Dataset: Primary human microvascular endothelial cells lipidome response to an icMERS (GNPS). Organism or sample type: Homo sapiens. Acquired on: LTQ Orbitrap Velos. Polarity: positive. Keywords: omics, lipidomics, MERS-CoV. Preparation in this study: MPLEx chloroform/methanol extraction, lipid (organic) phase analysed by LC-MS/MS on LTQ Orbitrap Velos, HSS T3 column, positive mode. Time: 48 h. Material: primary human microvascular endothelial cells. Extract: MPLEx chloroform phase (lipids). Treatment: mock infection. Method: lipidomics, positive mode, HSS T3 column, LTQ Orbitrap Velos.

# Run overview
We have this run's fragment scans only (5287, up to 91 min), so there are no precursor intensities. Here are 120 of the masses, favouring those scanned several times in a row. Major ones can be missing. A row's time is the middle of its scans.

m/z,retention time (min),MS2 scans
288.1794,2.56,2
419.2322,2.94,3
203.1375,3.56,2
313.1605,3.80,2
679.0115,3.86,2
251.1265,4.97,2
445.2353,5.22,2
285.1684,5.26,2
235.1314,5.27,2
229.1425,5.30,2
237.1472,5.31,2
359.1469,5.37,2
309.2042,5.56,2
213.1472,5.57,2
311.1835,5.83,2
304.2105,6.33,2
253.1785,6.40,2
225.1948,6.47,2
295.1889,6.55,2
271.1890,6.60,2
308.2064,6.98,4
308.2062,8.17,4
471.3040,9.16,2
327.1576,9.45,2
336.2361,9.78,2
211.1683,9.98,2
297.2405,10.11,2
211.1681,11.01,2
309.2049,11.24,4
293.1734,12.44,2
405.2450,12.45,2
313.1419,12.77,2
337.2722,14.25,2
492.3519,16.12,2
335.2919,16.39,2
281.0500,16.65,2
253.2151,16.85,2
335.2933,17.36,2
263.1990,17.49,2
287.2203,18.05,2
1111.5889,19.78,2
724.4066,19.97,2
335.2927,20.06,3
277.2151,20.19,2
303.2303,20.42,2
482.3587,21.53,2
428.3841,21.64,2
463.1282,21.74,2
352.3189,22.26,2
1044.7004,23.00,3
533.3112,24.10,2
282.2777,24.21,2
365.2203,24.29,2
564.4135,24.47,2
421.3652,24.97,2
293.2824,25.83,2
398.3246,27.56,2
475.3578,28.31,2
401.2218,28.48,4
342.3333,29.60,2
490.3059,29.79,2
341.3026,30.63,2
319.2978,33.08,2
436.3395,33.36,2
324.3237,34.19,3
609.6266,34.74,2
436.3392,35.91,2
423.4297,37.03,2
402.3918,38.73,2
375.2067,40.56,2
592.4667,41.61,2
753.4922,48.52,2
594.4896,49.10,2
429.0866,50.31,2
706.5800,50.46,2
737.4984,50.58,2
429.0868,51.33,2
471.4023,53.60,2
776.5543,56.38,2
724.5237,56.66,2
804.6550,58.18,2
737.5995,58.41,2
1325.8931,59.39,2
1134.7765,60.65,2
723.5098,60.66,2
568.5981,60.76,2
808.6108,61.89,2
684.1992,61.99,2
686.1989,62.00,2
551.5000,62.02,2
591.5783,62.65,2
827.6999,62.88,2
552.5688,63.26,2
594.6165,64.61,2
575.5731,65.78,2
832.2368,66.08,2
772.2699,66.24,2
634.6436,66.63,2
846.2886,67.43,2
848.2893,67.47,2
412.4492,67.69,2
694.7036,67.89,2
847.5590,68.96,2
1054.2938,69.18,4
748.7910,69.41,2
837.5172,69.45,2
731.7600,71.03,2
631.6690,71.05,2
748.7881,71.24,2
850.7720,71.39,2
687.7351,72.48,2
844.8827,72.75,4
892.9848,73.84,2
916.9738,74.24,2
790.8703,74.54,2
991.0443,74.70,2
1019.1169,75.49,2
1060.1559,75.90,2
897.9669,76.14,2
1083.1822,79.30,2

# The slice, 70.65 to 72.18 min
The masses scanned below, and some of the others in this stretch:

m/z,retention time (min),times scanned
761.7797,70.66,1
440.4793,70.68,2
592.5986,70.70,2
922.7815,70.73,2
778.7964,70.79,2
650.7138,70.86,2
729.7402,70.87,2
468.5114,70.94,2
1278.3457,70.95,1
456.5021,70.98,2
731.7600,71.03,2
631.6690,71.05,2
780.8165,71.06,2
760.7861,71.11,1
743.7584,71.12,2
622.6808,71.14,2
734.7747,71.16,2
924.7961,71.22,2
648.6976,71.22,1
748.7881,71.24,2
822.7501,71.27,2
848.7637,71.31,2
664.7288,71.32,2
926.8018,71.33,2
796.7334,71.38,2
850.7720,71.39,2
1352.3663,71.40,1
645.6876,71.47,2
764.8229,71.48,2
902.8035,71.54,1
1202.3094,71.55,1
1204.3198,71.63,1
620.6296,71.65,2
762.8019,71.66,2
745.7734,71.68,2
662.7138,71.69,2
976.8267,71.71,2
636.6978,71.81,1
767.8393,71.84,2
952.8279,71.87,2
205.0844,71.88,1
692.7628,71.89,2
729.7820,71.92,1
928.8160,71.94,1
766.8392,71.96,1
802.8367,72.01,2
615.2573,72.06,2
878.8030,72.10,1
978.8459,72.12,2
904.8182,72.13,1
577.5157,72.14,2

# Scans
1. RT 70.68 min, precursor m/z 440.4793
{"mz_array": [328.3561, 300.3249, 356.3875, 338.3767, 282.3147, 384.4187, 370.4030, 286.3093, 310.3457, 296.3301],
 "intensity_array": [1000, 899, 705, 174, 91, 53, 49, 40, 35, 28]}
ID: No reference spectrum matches. Tentative formulas, best first: C29H62NO+, score 0.80. Top candidate: [M+H]+ of C29H61NO. Assuming C29H62NO+: fragment formulas: 384.4187 C25H54NO+, 370.4030 C24H52NO+, 356.3875 C23H50NO+, 338.3767 C23H48N+, 328.3561 C21H46NO+, 300.3249 C19H42NO+, 286.3093 C18H40NO+, 282.3147 C19H40N+.

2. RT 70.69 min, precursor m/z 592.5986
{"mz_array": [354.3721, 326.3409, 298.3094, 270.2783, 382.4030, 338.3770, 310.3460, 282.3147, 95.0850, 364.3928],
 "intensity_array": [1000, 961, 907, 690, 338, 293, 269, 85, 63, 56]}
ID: Tentative composition C39H78NO2+. Estimated probability 0.90.
Fragment ions:
- 382.4030 C25H52NO+
- 364.3928 C25H50N+
- 354.3721 C23H48NO+
- 338.3770 C23H48N+
- 326.3409 C21H44NO+
- 310.3460 C21H44N+
- 298.3094 C19H40NO+
- 282.3147 C19H40N+
- 270.2783 C17H36NO+
- 95.0850 C7H11+

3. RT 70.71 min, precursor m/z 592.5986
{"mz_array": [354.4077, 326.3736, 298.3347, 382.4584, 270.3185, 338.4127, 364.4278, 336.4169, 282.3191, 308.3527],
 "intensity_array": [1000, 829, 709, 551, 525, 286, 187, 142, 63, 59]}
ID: Tentative composition C39H78NO2+. A better scan would help confirm this.

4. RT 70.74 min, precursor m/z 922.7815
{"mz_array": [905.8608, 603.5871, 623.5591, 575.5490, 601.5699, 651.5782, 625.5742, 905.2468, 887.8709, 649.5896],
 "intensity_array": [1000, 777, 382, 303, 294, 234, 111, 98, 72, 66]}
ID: Tentative composition C59H104NO6+.

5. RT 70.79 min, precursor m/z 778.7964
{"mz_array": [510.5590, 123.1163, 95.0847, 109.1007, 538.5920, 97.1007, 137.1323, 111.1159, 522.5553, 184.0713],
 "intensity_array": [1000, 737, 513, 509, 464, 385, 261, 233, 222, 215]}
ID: Tentative composition C51H104NO3+. A better scan would help confirm this. Estimated probability 0.73.
Fragment ions:
- 538.5920 C36H76NO+
- 510.5590 C34H72NO+
- 137.1323 C10H17+
- 123.1163 C9H15+
- 111.1159 C8H15+
- 109.1007 C8H13+
- 97.1007 C7H13+
- 95.0847 C7H11+

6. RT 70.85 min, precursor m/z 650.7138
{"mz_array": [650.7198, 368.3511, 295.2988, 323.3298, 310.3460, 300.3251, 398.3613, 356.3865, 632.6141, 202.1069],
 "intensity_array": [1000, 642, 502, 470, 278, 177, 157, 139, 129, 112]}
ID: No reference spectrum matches. Formula: undetermined.

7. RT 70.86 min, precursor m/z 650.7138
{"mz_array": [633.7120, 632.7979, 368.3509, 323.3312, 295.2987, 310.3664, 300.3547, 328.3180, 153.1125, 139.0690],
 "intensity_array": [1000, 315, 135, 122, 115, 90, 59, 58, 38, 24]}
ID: Tentative composition C44H92NO+. Estimated probability 0.82.
Fragment ions:
- 295.2987 C20H39O+

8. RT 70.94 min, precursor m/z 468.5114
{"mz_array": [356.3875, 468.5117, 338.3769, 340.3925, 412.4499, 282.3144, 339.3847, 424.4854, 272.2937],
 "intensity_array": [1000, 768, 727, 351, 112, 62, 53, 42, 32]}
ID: Ion C31H66NO+, likely [M]+ of C31H66NO; structure open. Estimated probability 0.85.
Fragment ions:
- 468.5117 C31H66NO+ (precursor)
- 424.4854 C29H62N+
- 412.4499 C27H58NO+
- 356.3875 C23H50NO+
- 340.3925 C23H50N+
- 338.3769 C23H48N+
- 282.3144 C19H40N+

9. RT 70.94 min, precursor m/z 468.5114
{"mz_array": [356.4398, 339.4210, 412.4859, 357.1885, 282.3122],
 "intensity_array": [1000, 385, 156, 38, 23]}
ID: Ion formula C31H66NO+; adduct and structure open. A better scan would help confirm this.

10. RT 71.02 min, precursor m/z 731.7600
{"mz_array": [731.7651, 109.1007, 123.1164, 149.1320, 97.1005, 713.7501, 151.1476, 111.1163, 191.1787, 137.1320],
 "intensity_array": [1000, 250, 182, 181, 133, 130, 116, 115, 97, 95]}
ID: Ion C50H99O2+; neutral C50H98O2, RDBE 2; structure open.
Fragment ions:
- 731.7651 C50H99O2+ (precursor)
- 713.7501 C50H97O+
- 191.1787 C14H23+
- 151.1476 C11H19+
- 149.1320 C11H17+
- 137.1320 C10H17+
- 123.1164 C9H15+
- 111.1163 C8H15+
- 109.1007 C8H13+
- 97.1005 C7H13+

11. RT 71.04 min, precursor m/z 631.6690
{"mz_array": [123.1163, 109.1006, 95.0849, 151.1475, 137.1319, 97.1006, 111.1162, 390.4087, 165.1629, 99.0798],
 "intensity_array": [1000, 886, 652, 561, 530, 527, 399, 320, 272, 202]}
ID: Tentative composition C44H87O+. Estimated probability 0.59.
Fragment ions:
- 165.1629 C12H21+
- 151.1475 C11H19+
- 137.1319 C10H17+
- 123.1163 C9H15+
- 111.1162 C8H15+
- 109.1006 C8H13+
- 99.0798 C6H11O+
- 97.1006 C7H13+
- 95.0849 C7H11+

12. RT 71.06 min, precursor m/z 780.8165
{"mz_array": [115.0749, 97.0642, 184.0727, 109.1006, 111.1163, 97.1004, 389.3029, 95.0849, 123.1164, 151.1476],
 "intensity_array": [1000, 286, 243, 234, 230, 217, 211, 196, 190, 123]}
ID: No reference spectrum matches. Formula: undetermined. By mass alone: 151.1476 C11H19+, 123.1164 C9H15+, 115.0749 C6H11O2+, 111.1163 C8H15+, 109.1006 C8H13+, 97.1004 C7H13+, 95.0849 C7H11+.

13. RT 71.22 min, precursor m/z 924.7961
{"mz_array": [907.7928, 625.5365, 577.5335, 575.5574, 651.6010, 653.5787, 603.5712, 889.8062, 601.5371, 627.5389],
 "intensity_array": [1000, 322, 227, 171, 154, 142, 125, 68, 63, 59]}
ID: Ion formula C59H106NO6+; adduct and structure open. Estimated probability 1.00.
Fragment ions:
- 907.7928 C59H105NO5+•
- 625.5365 C38H73O6+
- 601.5371 C36H73O6+
- 577.5335 C41H69O+

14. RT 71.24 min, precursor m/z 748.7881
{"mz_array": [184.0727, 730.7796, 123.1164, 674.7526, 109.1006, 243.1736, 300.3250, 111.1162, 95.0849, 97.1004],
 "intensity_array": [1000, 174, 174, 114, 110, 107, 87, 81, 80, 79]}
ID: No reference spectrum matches. Formula: undetermined. Neutral losses: H2O to 730.7796. By mass alone: 123.1164 C9H15+, 111.1162 C8H15+, 109.1006 C8H13+, 97.1004 C7H13+, 95.0849 C7H11+.

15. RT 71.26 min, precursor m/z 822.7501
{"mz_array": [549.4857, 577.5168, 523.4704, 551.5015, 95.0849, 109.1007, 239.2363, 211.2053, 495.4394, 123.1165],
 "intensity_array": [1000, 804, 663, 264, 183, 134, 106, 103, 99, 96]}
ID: Level 3: TG 48:1 | C51H96O6 | [M+NH4]+.
Fragment ions:
- 577.5168 C37H69O4+
- 551.5015 C35H67O4+
- 549.4857 C35H65O4+
- 523.4704 C33H63O4+
- 495.4394 C31H59O4+
- 239.2363 C16H31O+
- 211.2053 C14H27O+
- 123.1165 C9H15+
- 109.1007 C8H13+
- 95.0849 C7H11+

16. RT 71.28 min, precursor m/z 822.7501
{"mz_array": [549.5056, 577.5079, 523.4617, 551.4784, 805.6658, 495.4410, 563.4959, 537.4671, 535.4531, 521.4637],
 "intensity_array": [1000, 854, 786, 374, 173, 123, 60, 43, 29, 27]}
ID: Ion formula C51H100NO6+; adduct and structure open.

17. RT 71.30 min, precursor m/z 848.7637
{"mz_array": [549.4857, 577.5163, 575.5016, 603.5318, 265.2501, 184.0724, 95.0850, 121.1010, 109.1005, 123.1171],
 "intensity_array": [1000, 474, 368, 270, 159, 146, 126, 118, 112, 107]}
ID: [M+NH4]+ of TG 50:2, C53H98O6 (rule-based lipid annotation).
Fragment ions:
- 603.5318 C39H71O4+
- 577.5163 C37H69O4+
- 575.5016 C37H67O4+
- 549.4857 C35H65O4+
- 123.1171 C9H15+
- 121.1010 C9H13+
- 109.1005 C8H13+
- 95.0850 C7H11+

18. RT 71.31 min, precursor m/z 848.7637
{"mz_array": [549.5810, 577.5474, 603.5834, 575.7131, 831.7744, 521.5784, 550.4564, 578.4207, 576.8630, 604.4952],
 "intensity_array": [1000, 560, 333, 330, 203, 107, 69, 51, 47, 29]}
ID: Tentative composition C53H102NO6+. A better scan would help confirm this.

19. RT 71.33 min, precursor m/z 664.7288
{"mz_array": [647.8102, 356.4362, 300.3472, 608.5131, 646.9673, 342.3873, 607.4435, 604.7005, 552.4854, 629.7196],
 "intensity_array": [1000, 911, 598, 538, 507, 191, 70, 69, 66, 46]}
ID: Likely inorganic or metal-containing ion. A better scan would help confirm this. Estimated probability 0.65.

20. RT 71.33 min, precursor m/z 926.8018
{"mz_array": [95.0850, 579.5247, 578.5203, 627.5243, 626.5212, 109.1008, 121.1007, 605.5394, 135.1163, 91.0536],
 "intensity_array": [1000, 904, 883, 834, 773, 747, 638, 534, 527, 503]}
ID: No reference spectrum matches. Formula: undetermined. By mass alone: 135.1163 C10H15+, 121.1007 C9H13+, 109.1008 C8H13+, 95.0850 C7H11+, 91.0536 C7H7+. Possible markers: 91.0536 (benzyl or tropylium).

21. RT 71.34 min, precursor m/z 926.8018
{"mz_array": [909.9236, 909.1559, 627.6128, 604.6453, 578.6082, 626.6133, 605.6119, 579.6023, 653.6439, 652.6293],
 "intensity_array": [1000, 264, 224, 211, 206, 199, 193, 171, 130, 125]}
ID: Tentative composition C59H106NO6+. The selected precursor is its M+2 isotope peak.

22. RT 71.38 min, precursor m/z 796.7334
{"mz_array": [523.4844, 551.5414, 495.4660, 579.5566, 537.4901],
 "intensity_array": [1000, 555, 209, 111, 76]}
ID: Ion formula C49H98NO6+; adduct and structure open. A better scan would help confirm this.

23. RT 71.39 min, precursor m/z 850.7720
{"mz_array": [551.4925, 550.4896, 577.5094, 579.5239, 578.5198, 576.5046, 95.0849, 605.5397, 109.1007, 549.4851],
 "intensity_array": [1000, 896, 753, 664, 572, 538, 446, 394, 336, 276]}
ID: Tentative composition C53H102NO6+. The selected precursor is its M+2 isotope peak.

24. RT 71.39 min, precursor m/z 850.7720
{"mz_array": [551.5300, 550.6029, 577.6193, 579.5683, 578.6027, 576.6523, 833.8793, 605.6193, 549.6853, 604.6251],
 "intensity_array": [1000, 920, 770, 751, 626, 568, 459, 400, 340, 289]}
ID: Tentative composition C53H102NO6+. The selected precursor is its M+2 isotope peak.

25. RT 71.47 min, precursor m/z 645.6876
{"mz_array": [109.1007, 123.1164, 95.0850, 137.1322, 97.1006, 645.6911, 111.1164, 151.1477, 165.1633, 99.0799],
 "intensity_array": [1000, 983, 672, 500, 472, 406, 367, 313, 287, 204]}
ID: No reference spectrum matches. Tentative formulas, best first: C45H89O+, score 0.76. Top candidate: [M+H]+ of C45H88O. Assuming C45H89O+: assigned product ions: 165.1633 C12H21+, 151.1477 C11H19+, 137.1322 C10H17+, 123.1164 C9H15+, 111.1164 C8H15+, 109.1007 C8H13+, 99.0799 C6H11O+, 97.1006 C7H13+, 95.0850 C7H11+.

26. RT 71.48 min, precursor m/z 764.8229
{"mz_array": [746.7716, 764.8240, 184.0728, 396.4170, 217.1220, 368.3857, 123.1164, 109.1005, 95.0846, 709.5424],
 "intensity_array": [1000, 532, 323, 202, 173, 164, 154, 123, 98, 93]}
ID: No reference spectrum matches. Formula: undetermined. By mass alone: 123.1164 C9H15+, 109.1005 C8H13+, 95.0846 C7H11+.

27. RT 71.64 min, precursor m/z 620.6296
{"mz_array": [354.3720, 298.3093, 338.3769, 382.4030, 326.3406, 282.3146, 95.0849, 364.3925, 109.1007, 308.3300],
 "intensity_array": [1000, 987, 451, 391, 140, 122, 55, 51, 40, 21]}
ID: Ion formula C41H82NO2+; adduct and structure open. Estimated probability 0.97.
Fragment ions:
- 382.4030 C25H52NO+
- 364.3925 C25H50N+
- 354.3720 C23H48NO+
- 338.3769 C23H48N+
- 326.3406 C21H44NO+
- 298.3093 C19H40NO+
- 282.3146 C19H40N+
- 109.1007 C8H13+
- 95.0849 C7H11+

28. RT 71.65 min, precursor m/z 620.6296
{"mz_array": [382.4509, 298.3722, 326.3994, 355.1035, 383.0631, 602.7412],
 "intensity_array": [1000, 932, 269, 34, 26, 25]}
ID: Ion formula C41H82NO2+; adduct and structure open. A better scan would help confirm this.

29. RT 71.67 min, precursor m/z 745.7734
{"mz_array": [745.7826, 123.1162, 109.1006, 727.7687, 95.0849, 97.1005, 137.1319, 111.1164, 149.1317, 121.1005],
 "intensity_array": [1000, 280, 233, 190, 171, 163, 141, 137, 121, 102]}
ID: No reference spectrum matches. Formula: undetermined. By mass alone: 149.1317 C11H17+, 137.1319 C10H17+, 123.1162 C9H15+, 121.1005 C9H13+, 111.1164 C8H15+, 109.1006 C8H13+, 97.1005 C7H13+, 95.0849 C7H11+.

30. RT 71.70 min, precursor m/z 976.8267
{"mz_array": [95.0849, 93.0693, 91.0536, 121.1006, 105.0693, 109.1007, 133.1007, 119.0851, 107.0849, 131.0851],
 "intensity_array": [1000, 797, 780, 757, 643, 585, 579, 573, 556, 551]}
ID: Tentative composition C63H110NO6+.
Fragment ions:
- 133.1007 C10H13+
- 131.0851 C10H11+
- 121.1006 C9H13+
- 119.0851 C9H11+
- 109.1007 C8H13+
- 107.0849 C8H11+
- 105.0693 C8H9+
- 95.0849 C7H11+
- 93.0693 C7H9+
- 91.0536 C7H7+

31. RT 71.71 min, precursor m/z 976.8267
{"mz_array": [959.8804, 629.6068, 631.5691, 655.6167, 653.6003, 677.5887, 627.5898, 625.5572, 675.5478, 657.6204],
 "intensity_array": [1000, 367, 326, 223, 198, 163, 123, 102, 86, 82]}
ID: Tentative composition C63H110NO6+. A better scan would help confirm this. Estimated probability 0.80.
Fragment ions:
- 655.6167 C48H79+
- 653.6003 C48H77+
- 629.6068 C39H81O5+
- 627.5898 C39H79O5+
- 625.5572 C45H71N+•

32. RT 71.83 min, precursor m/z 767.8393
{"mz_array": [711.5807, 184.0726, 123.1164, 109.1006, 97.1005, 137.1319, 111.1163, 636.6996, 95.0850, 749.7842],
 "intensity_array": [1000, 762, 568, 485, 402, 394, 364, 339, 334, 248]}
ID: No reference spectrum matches. Formula: undetermined. By mass alone: 137.1319 C10H17+, 123.1164 C9H15+, 111.1163 C8H15+, 109.1006 C8H13+, 97.1005 C7H13+, 95.0850 C7H11+.

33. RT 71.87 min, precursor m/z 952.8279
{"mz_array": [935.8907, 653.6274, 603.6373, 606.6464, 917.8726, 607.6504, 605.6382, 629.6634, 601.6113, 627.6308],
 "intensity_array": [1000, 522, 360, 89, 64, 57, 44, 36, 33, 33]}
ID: Tentative composition C61H110NO6+. A better scan would help confirm this. Much of the strong signal is not assigned to this ion.

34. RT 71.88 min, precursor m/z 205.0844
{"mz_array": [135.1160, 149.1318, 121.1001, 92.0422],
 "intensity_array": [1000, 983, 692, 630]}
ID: Tentative composition C12H13O3+. A better scan would help confirm this.

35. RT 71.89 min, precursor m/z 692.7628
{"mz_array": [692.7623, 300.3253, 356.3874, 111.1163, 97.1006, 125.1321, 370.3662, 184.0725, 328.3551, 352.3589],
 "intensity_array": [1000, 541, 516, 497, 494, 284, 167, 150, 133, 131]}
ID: Likely inorganic or metal-containing ion. A better scan would help confirm this. Estimated probability 0.76.

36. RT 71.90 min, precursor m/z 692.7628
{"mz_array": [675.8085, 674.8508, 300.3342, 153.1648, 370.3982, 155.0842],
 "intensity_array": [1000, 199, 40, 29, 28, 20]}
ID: Likely inorganic or metal-containing ion. A better scan would help confirm this. Estimated probability 0.62.

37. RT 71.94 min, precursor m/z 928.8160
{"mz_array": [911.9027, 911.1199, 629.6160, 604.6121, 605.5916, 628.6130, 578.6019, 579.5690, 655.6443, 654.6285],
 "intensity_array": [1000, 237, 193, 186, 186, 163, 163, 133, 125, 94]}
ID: Tentative composition C59H108NO6+. The selected precursor is its M+2 isotope peak.

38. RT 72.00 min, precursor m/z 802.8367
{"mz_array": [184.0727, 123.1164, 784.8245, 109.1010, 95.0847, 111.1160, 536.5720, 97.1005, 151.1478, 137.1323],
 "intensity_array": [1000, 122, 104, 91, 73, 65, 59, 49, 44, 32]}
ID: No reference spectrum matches. Formula: undetermined. By mass alone: 123.1164 C9H15+, 111.1160 C8H15+, 109.1010 C8H13+, 95.0847 C7H11+.

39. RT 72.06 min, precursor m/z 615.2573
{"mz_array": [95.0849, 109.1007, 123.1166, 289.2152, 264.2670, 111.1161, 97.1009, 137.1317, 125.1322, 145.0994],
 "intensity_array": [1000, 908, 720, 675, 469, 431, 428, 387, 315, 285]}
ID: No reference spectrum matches. Formula: undetermined. By mass alone: 137.1317 C10H17+, 125.1322 C9H17+, 123.1166 C9H15+, 111.1161 C8H15+, 109.1007 C8H13+, 97.1009 C7H13+, 95.0849 C7H11+.

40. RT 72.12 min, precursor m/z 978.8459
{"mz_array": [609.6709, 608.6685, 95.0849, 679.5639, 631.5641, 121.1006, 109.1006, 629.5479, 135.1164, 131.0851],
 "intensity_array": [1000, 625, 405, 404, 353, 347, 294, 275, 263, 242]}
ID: Tentative composition C63H112NO6+. Estimated probability 0.65.
Fragment ions:
- 679.5639 C45H75O4+
- 631.5641 C41H75O4+
- 629.5479 C41H73O4+
- 608.6685 C41H86NO+
- 135.1164 C10H15+
- 131.0851 C10H11+
- 121.1006 C9H13+
- 109.1006 C8H13+
- 95.0849 C7H11+

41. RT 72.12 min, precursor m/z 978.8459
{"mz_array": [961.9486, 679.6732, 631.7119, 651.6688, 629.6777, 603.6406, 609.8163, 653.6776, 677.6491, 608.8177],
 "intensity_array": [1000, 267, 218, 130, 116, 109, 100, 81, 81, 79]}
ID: Tentative composition C63H112NO6+. Much of the strong signal is not assigned to this ion.

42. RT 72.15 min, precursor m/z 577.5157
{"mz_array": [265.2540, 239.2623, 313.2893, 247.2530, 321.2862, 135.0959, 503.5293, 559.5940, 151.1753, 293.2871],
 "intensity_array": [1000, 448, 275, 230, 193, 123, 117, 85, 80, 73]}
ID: Tentative composition C37H69O4+.

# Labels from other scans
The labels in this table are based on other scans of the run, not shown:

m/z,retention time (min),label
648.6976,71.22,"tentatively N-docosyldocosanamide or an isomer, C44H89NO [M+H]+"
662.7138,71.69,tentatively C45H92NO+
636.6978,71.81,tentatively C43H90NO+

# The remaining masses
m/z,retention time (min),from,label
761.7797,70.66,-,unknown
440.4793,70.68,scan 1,unknown
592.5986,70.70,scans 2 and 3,tentatively C39H78NO2+
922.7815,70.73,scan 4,tentatively C59H104NO6+
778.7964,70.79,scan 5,tentatively C51H104NO3+
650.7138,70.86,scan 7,tentatively C44H92NO+
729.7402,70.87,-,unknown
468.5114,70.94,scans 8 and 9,probably C31H66NO [M]+
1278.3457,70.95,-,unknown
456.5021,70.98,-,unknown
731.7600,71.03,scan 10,C50H99O2+
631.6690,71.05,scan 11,tentatively C44H87O+
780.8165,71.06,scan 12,unknown
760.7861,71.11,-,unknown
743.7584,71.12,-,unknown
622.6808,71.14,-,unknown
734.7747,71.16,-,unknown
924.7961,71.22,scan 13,C59H106NO6+
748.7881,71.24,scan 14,unknown
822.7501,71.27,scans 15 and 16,"TG 48:1, C51H96O6 [M+NH4]+"
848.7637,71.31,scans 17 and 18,"TG 50:2, C53H98O6 [M+NH4]+"
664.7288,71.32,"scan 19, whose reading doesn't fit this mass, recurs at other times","unknown (perhaps background, or a peak's tail)"
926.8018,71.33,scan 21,perhaps an isotope peak of C59H106NO6+
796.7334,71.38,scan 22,probably C49H98NO6+
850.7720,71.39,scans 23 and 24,perhaps an isotope peak of C53H102NO6+
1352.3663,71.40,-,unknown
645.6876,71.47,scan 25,unknown
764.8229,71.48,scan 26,unknown
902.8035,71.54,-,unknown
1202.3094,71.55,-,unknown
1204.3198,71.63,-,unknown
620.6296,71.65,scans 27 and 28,C41H82NO2+
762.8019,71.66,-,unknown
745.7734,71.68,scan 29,unknown
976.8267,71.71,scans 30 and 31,tentatively C63H110NO6+
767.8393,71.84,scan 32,unknown
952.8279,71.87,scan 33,tentatively C61H110NO6+ (the spectrum may be mixed)
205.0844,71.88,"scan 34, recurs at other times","tentatively C12H13O3+ (perhaps background, or a peak's tail)"
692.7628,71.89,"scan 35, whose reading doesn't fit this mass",unknown
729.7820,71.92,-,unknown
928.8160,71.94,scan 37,perhaps an isotope peak of C59H108NO6+
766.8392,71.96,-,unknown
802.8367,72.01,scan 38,unknown
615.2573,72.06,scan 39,unknown
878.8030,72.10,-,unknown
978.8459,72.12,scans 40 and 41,tentatively C63H112NO6+
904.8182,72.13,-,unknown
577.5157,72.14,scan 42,tentatively C37H69O4+